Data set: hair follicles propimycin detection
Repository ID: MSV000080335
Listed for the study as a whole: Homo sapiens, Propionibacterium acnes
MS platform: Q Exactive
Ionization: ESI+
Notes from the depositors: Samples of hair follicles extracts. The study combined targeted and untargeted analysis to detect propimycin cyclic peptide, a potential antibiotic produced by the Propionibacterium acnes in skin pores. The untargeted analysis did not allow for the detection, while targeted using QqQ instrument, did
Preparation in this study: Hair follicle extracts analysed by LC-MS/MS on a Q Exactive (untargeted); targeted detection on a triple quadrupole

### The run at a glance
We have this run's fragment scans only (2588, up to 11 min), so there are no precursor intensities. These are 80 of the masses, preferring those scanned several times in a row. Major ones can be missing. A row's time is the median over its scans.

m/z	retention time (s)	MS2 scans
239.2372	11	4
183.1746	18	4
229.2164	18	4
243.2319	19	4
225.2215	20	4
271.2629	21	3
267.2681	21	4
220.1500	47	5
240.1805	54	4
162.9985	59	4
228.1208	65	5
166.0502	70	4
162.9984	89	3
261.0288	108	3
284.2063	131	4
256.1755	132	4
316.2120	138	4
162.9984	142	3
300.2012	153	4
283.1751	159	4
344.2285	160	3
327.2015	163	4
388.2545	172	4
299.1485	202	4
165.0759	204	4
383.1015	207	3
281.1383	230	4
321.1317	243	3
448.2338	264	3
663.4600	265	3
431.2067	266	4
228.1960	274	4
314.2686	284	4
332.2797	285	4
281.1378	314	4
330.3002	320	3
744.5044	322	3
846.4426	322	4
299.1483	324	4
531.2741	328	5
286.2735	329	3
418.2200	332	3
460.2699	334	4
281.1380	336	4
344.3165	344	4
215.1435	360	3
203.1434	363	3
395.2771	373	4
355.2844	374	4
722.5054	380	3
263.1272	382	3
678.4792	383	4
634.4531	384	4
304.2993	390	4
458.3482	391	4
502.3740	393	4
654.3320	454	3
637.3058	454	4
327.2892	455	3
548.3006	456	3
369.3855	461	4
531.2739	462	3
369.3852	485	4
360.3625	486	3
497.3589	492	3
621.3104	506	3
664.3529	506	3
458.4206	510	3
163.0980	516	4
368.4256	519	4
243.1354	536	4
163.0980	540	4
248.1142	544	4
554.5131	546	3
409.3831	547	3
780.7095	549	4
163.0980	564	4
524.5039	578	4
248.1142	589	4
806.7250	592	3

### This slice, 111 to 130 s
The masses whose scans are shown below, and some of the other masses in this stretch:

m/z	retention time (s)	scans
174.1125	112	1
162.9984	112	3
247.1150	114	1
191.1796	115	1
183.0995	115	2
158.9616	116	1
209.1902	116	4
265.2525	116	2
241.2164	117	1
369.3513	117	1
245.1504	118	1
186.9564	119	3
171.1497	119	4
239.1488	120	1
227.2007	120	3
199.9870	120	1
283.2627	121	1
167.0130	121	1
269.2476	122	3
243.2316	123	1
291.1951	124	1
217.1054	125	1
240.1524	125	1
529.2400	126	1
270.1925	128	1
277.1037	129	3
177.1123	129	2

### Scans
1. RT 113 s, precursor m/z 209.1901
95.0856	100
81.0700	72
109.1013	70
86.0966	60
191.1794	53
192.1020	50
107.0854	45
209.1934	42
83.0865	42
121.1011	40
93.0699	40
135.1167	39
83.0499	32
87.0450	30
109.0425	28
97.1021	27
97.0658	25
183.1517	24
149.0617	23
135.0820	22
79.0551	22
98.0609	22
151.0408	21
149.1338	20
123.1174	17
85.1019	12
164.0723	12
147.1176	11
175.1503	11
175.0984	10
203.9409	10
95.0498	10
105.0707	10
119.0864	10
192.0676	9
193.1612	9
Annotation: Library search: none. Formula: undetermined. Mass differences fit H2O to 191.1794. Low-mass fragments fit 109.1013 C8H13+, 107.0854 C8H11+, 95.0856 C7H11+, 93.0699 C7H9+, 81.0700 C6H9+.

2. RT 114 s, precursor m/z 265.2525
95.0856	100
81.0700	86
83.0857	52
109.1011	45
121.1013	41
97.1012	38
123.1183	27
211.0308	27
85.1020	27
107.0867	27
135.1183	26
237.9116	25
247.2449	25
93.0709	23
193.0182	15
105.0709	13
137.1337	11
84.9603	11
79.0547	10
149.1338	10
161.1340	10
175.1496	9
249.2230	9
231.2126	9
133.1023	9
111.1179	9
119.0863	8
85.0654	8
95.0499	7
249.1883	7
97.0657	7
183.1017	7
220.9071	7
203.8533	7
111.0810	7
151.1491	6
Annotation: The ion is C18H33O+. A better scan would help confirm this.

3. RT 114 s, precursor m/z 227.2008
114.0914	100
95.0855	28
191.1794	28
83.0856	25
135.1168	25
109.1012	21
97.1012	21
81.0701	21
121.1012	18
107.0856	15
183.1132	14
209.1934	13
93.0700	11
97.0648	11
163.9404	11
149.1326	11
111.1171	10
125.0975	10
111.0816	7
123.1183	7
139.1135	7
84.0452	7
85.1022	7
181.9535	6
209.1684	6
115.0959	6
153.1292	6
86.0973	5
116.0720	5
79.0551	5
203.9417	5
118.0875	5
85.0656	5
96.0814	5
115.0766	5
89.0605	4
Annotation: The ion is C14H27O2+.
Possible structures for C14H26O2 [M+H]+ (probability): delta-Tetradecalactone, CCCCCCCCCC1CCCC(=O)O1: 0.25; something else: 0.75

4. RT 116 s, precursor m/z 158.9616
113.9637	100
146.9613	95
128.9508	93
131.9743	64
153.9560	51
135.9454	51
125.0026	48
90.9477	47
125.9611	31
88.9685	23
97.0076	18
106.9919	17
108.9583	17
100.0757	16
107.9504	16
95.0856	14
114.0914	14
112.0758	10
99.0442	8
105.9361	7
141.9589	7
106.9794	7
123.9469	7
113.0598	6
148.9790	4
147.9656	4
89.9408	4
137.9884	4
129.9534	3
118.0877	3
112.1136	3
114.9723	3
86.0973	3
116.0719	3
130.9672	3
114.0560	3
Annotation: Likely salt cluster ion.

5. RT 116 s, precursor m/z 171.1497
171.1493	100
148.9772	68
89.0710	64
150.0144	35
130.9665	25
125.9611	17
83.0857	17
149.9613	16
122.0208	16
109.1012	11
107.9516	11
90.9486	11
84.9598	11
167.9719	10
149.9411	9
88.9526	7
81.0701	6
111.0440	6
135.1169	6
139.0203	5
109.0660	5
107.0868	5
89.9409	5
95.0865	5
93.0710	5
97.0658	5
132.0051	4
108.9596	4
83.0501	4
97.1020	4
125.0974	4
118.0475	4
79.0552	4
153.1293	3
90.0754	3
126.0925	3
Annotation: Best ion formula, uncertain: C9H19N2O+. Some main peaks are unassigned, so the spectrum may be mixed.

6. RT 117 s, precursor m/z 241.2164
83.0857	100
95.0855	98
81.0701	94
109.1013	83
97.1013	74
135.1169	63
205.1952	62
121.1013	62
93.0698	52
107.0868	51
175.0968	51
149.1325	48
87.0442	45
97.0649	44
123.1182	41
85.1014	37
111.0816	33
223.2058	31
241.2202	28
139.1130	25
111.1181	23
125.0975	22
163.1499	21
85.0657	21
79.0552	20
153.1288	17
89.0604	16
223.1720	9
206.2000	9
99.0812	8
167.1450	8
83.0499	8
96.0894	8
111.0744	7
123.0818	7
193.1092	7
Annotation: Likely formula C15H28O2 ([M+H]+, ion C15H29O2+).

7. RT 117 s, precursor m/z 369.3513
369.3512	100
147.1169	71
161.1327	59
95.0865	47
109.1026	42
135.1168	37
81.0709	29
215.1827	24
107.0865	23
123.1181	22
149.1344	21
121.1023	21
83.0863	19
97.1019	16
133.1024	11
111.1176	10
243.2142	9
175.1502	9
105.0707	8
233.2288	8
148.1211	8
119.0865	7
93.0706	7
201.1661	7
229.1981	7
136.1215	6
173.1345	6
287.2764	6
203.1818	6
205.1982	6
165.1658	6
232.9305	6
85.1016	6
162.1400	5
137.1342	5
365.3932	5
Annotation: The ion is C27H45+. Likely class: Steroids and steroid derivatives. A better scan would help confirm this.

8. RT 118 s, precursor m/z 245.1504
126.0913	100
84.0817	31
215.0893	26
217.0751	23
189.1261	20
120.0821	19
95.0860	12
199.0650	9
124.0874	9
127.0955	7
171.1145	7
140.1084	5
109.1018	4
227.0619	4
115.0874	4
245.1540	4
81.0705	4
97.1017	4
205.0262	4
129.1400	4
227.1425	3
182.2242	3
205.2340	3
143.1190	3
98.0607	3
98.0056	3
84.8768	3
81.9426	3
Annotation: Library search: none. Formula: undetermined. Low-mass fragments fit 126.0913 C7H12NO+, 95.0860 C7H11+.

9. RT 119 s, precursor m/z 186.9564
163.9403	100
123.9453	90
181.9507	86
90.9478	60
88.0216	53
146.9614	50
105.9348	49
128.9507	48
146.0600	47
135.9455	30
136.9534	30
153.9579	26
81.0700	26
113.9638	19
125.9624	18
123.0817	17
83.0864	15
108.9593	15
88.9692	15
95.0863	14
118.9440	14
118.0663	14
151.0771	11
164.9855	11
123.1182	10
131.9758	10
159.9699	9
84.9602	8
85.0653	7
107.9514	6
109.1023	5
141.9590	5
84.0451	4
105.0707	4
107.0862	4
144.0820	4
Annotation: Likely inorganic or metal-containing ion.

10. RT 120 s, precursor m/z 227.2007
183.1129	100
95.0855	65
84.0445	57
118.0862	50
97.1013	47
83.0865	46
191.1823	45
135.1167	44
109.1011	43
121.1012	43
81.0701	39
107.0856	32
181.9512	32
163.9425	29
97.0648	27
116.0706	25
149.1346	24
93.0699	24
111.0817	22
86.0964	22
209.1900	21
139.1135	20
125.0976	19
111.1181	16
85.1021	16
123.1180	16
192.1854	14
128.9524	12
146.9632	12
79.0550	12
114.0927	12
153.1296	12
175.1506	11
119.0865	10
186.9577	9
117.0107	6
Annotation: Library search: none. Formula: undetermined. Mass differences fit H2O to 209.1900. Low-mass fragments fit 109.1011 C8H13+, 97.1013 C7H13+, 97.0648 C6H9O+, 95.0855 C7H11+, 81.0701 C6H9+.

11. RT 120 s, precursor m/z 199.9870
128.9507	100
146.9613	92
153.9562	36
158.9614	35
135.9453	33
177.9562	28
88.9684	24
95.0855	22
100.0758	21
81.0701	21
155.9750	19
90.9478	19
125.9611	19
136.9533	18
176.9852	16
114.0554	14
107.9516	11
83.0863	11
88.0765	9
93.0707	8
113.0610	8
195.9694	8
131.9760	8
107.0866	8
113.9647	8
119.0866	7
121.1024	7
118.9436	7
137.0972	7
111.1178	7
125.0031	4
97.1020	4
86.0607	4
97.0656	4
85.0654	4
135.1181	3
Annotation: Likely inorganic or metal-containing ion.

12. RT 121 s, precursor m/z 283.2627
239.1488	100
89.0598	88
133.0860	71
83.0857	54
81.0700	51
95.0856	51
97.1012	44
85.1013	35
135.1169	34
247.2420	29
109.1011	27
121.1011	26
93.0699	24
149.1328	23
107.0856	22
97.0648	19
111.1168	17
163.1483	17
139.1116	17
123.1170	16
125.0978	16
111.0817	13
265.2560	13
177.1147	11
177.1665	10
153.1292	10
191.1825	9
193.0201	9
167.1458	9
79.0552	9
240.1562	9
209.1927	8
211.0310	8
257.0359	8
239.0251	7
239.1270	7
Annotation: The ion is C18H35O2+.

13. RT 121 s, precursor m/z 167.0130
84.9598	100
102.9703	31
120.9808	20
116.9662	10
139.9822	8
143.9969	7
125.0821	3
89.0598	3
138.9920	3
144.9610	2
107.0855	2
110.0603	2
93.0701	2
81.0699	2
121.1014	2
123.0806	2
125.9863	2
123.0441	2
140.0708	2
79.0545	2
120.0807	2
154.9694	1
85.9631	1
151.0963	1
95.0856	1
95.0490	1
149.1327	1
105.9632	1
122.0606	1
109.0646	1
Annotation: Likely inorganic or metal-containing ion.

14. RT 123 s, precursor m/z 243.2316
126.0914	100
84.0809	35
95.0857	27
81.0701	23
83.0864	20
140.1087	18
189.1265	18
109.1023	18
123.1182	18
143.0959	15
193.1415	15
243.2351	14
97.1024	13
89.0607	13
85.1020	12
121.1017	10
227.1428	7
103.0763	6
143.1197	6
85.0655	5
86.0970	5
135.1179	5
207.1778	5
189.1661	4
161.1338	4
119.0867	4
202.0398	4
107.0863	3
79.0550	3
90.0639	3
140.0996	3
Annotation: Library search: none. Formula: undetermined. Low-mass fragments fit 85.1020 C6H13+.

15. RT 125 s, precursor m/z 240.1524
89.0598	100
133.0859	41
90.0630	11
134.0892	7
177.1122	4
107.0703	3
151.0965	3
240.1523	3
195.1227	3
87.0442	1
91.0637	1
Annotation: Likely pentaethylene glycol, OCCOCCOCCOCCOCCO (C10H22O6, [M+H]+). Likely class: Organooxygen compounds. The selected precursor is its M+1 isotope peak.

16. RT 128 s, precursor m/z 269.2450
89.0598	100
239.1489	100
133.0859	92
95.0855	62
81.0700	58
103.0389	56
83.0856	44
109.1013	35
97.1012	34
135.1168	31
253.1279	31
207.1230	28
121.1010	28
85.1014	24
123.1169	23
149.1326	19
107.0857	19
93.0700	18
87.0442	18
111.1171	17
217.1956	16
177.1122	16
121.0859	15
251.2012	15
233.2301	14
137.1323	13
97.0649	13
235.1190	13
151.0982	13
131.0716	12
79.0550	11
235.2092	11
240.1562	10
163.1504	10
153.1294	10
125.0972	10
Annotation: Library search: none. Formula: undetermined.

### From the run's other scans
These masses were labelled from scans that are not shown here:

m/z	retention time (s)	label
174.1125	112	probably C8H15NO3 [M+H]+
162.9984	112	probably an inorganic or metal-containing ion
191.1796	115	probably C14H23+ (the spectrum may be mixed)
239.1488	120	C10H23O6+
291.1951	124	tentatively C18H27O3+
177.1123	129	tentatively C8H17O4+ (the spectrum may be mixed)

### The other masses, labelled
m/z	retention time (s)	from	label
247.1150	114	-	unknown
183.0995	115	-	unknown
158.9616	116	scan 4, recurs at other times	probably a salt cluster ion (perhaps background, or a peak's tail)
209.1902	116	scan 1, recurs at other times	unknown (perhaps background, or a peak's tail)
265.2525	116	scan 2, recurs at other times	probably C18H33O+ (perhaps background, or a peak's tail)
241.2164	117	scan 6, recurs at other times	probably C15H28O2 [M+H]+ (perhaps background, or a peak's tail)
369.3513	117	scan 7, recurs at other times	probably C27H45+ (perhaps background, or a peak's tail)
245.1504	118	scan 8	unknown
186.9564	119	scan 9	probably an inorganic or metal-containing ion
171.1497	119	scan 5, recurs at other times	tentatively C9H19N2O+ (the spectrum may be mixed) (perhaps background, or a peak's tail)
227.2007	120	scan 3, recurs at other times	C14H27O2+ (perhaps background, or a peak's tail)
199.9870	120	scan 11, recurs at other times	probably an inorganic or metal-containing ion (perhaps background, or a peak's tail)
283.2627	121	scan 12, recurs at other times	C18H35O2+ (perhaps background, or a peak's tail)
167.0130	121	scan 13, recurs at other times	probably an inorganic or metal-containing ion (perhaps background, or a peak's tail)
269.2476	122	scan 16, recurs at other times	unknown (perhaps background, or a peak's tail)
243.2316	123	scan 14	unknown
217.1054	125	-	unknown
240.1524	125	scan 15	perhaps an isotope peak of C10H23O6+
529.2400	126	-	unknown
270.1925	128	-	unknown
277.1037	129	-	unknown